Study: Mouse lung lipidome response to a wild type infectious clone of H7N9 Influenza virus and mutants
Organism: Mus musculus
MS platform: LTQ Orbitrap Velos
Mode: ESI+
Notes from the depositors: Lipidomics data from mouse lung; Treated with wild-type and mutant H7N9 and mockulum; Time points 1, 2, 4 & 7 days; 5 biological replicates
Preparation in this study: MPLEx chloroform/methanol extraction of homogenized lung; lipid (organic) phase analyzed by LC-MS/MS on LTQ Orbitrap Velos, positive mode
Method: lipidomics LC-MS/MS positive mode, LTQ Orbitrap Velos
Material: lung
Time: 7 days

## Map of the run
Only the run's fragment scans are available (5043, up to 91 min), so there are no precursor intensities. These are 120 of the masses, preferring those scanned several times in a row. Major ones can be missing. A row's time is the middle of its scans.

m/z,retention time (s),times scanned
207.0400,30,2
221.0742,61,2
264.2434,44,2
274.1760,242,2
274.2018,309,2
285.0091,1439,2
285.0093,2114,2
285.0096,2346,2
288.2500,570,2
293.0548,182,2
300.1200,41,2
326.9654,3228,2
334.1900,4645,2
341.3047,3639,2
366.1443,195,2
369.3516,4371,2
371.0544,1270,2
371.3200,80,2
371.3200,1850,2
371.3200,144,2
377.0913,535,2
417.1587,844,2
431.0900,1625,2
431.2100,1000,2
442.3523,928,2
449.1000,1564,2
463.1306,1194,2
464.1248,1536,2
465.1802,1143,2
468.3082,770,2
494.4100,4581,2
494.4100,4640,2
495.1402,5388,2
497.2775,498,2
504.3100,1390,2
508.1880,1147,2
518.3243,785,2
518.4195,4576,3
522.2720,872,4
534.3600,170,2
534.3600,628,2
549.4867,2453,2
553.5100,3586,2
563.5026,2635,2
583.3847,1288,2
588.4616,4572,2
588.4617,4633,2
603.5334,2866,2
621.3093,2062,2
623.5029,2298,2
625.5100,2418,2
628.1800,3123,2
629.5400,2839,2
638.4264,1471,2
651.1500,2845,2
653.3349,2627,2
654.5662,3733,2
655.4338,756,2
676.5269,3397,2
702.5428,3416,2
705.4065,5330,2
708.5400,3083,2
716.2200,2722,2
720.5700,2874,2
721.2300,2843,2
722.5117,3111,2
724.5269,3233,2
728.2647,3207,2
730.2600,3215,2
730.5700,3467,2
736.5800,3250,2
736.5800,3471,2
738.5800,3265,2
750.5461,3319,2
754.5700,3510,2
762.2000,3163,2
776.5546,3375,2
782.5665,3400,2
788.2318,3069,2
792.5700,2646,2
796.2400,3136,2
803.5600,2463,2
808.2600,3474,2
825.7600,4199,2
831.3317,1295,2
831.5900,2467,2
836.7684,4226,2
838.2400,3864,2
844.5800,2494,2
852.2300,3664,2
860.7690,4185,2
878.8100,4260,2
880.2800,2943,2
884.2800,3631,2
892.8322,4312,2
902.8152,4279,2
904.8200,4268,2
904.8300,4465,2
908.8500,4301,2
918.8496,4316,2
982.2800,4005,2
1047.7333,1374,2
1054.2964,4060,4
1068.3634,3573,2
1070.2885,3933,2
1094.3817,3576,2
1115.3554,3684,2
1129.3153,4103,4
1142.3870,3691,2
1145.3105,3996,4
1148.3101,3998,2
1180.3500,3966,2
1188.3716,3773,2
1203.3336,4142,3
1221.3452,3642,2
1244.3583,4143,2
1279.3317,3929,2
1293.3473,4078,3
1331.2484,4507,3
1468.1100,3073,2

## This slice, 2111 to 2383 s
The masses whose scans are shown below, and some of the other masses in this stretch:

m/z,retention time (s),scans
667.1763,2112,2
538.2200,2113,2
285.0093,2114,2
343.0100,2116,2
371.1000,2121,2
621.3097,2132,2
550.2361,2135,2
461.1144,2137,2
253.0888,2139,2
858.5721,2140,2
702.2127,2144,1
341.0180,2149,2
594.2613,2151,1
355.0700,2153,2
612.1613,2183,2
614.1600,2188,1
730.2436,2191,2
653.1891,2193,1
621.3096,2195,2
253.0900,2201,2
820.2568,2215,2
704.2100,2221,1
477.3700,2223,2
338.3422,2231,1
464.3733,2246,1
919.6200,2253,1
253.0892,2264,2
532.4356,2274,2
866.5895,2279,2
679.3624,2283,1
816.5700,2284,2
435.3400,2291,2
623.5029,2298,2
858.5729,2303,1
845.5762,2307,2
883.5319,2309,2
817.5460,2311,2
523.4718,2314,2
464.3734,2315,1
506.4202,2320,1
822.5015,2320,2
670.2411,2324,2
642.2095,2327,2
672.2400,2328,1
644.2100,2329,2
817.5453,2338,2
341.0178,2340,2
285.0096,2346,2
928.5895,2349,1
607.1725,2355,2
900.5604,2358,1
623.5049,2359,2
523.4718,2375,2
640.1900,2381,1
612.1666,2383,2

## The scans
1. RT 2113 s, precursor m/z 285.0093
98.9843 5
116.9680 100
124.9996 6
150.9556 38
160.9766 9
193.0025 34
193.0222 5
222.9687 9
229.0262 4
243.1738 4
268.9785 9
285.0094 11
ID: Reads as inorganic or metal-containing ion. (p = 0.80)

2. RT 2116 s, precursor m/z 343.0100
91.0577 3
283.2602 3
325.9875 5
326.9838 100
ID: Reads as inorganic or metal-containing ion. (p = 0.80)

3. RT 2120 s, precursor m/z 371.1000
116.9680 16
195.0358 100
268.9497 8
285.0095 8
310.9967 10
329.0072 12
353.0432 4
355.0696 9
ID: Reads as siloxane background ion. A better scan would help confirm this. (p = 0.92)

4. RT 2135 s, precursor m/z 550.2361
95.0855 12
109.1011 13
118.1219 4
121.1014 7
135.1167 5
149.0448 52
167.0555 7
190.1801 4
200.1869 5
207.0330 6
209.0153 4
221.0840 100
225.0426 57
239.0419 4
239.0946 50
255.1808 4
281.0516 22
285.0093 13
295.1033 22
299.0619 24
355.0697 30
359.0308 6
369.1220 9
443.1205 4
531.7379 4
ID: Small ions: 135.1167 C10H15+, 121.1014 C9H13+, 109.1011 C8H13+, 95.0855 C7H11+.

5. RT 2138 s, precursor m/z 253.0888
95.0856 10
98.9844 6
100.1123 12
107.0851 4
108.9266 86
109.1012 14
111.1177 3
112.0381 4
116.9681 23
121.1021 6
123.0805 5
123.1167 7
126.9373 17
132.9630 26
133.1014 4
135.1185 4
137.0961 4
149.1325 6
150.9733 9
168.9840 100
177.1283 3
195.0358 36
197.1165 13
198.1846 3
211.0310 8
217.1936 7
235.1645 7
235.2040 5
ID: Small ions: 149.1325 C11H17+, 123.1167 C9H15+, 109.1012 C8H13+, 95.0856 C7H11+.

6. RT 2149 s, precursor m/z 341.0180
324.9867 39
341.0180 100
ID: Ranked ion formulas (unconfirmed): C14H14ClN2O2S2+ 0.17.

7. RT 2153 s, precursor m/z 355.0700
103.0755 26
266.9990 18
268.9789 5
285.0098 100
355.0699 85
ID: Reads as siloxane background ion. (p = 0.95)

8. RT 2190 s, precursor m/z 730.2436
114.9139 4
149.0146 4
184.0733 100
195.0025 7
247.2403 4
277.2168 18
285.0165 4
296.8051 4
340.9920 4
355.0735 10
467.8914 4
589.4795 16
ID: Ranked ion formulas (unconfirmed): C30H46NNaO16P+ 0.33.

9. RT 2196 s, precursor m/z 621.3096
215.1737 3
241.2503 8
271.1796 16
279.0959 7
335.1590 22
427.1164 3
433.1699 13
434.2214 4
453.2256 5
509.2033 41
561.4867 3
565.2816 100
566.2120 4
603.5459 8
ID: Likely formula C33H50O7P2 ([M+H]+, ion C33H51O7P2+). (p = 0.89). Likely class: Benzene and substituted derivatives. A better scan would help confirm this.
Candidates for C33H50O7P2 [M+H]+, with the chance of each: CC(C)(C)c1ccc(OP2OCC3(CO2)COP(=O)(Oc2ccc(C(C)(C)C)cc2C(C)(C)C)OC3)c(C(C)(C)C)c1 (0.29) | CC(C)(C)c1ccc(OP2(=O)OCC3(CO2)COP(=O)(c2ccc(C(C)(C)C)cc2C(C)(C)C)OC3)c(C(C)(C)C)c1 (in silico) (0.03) | none of these (0.68)
Peaks: 433.1699 C23H31O4P2+ (loss of C10H20O3) | 565.2816 C30H47O6P2+ (loss of C3H4O)

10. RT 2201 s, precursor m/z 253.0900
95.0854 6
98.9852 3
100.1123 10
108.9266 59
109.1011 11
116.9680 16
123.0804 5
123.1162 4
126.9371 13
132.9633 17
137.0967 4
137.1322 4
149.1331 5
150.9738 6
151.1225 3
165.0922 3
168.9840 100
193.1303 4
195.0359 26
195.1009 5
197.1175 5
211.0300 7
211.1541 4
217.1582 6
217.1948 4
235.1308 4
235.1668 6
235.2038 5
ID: Small ions: 109.1011 C8H13+, 95.0854 C7H11+.

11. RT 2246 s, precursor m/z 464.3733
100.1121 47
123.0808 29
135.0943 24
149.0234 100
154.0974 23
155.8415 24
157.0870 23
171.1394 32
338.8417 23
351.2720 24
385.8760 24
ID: The ion is C28H50NO4+.

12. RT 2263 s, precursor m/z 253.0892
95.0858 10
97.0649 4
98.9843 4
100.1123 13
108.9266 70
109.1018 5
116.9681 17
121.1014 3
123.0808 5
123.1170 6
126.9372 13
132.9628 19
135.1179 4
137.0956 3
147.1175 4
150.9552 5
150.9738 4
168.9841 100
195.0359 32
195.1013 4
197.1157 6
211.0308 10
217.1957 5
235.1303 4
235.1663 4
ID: Small ions: 123.1170 C9H15+, 95.0858 C7H11+.

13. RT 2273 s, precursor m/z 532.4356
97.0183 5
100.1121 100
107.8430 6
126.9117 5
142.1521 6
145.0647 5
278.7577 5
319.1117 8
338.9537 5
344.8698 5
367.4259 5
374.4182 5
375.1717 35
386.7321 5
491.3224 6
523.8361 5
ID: Best ion formula, uncertain: C33H58NO4+. (p = 0.61).
Peaks: 100.1121 C6H14N+ | 145.0647 C10H9O+

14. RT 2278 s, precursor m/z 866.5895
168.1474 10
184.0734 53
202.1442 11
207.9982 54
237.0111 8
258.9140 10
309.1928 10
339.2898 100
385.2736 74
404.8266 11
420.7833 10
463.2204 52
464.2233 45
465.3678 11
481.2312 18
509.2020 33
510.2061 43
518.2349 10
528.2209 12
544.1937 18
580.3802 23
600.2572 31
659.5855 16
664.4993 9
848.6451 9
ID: Best ion formula, uncertain: C48H85NO10P+. (p = 0.74). Likely class: Glycerophospholipids.
Peaks: 184.0734 C5H15NO4P+ | 202.1442 C10H20NO3+ | 309.1928 C17H27NO4+• | 339.2898 C21H39O3+ | 385.2736 C25H37O3+

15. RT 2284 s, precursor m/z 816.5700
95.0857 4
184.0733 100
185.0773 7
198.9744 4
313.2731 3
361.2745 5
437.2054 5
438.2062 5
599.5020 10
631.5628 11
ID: Probably PS 38:2, C44H82NO10P, as [M+H]+. (p = 0.90).
Peaks: 184.0733 C5H15NO4P+ | 361.2745 C23H37O3+ | 599.5020 C39H67O4+

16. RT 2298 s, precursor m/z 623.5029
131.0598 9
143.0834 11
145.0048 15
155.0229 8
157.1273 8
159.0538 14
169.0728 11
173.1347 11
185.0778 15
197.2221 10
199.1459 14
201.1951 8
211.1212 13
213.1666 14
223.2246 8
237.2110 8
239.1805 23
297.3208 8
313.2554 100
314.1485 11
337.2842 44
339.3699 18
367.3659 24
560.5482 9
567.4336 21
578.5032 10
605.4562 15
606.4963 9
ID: The ion is C41H67O4+. A better scan would help confirm this. Much of the strong signal is not assigned to this ion.

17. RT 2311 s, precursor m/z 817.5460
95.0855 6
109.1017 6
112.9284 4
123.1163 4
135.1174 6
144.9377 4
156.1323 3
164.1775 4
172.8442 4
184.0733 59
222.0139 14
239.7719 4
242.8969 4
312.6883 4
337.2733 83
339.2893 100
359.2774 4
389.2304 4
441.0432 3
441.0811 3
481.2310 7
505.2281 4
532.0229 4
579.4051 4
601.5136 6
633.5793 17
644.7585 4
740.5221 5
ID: Small ions: 135.1174 C10H15+, 109.1017 C8H13+, 95.0855 C7H11+.

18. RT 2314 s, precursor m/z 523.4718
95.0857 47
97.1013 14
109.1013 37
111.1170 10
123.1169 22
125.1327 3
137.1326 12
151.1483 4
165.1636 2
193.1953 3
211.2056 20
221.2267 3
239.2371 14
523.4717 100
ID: Best ion formula, uncertain: C33H63O4+.
Peaks: 95.0857 C7H11+ | 97.1013 C7H13+ | 109.1013 C8H13+ | 111.1170 C8H15+ | 123.1169 C9H15+ | 125.1327 C9H17+ | 137.1326 C10H17+ | 151.1483 C11H19+ | 193.1953 C14H25+ | 211.2056 C14H27O+ | 221.2267 C16H29+ | 239.2371 C16H31O+ | 523.4717 precursor

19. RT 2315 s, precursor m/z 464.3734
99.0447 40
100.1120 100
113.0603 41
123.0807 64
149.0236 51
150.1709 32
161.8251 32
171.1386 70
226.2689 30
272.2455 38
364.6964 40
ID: The ion is C28H50NO4+. (p = 0.99).
Peaks: 99.0447 C5H7O2+ | 113.0603 C6H9O2+ | 123.0807 C8H11O+ | 149.0236 C8H5O3+ | 171.1386 C10H19O2+

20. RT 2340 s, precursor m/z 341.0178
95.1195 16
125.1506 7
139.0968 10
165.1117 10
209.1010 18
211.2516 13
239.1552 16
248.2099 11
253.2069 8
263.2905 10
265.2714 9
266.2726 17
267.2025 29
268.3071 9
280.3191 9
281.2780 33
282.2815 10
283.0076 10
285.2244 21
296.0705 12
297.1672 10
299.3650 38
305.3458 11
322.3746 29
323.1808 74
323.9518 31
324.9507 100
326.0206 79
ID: Not annotated.

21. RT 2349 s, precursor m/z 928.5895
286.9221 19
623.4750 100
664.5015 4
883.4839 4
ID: Tentatively the lipid PI 40:6 (C49H83O13P, [M+NH4]+). (p = 0.61).
Peaks: 623.4750 C33H67O10+ | 664.5015 C35H70NO10+

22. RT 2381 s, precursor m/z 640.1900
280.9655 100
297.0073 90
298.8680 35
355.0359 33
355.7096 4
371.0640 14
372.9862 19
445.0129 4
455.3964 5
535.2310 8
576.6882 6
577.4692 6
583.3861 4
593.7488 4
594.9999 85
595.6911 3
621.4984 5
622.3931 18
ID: Reads as siloxane background ion. A better scan would help confirm this. (p = 0.93)

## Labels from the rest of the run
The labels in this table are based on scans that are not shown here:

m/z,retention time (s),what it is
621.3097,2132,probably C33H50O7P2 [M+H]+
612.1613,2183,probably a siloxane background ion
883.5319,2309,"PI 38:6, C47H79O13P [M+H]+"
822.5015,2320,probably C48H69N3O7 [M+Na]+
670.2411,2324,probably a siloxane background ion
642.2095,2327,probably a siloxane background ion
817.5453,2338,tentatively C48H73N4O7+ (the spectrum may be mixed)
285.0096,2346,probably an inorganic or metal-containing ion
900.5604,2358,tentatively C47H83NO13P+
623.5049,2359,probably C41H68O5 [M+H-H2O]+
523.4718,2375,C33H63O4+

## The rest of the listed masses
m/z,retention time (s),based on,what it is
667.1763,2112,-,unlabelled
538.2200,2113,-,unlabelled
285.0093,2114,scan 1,probably an inorganic or metal-containing ion
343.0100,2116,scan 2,probably an inorganic or metal-containing ion
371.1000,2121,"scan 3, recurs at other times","probably a siloxane background ion (perhaps background, or a peak's tail)"
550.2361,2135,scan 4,unlabelled
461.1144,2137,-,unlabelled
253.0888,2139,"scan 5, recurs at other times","unlabelled (perhaps background, or a peak's tail)"
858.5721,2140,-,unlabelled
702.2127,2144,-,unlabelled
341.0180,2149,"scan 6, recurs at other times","unlabelled (perhaps background, or a peak's tail)"
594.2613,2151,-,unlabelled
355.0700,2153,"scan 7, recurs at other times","probably a siloxane background ion (perhaps background, or a peak's tail)"
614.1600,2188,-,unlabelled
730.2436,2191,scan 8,unlabelled
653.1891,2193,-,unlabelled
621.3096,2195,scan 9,probably C33H50O7P2 [M+H]+
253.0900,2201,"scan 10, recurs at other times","unlabelled (perhaps background, or a peak's tail)"
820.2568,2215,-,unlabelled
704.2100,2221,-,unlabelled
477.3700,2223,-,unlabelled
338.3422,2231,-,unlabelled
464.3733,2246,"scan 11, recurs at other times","probably C28H50NO4+ (perhaps background, or a peak's tail)"
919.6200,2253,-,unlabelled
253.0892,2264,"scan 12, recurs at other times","unlabelled (perhaps background, or a peak's tail)"
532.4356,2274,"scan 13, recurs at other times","tentatively C33H58NO4+ (perhaps background, or a peak's tail)"
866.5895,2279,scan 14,tentatively C48H85NO10P+
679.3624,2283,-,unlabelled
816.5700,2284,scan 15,"likely PS 38:2, C44H82NO10P [M+H]+"
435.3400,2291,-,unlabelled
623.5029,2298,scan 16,probably C41H67O4+ (the spectrum may be mixed)
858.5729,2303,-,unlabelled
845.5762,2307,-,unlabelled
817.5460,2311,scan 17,unlabelled
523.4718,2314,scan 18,tentatively C33H63O4+
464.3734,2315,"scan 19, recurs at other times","C28H50NO4+ (perhaps background, or a peak's tail)"
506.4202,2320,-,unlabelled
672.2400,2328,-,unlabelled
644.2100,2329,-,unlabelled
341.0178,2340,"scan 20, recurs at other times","unlabelled (perhaps background, or a peak's tail)"
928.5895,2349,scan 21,"tentatively PI 40:6, C49H83O13P [M+NH4]+"
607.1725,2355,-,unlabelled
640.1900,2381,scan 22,probably a siloxane background ion
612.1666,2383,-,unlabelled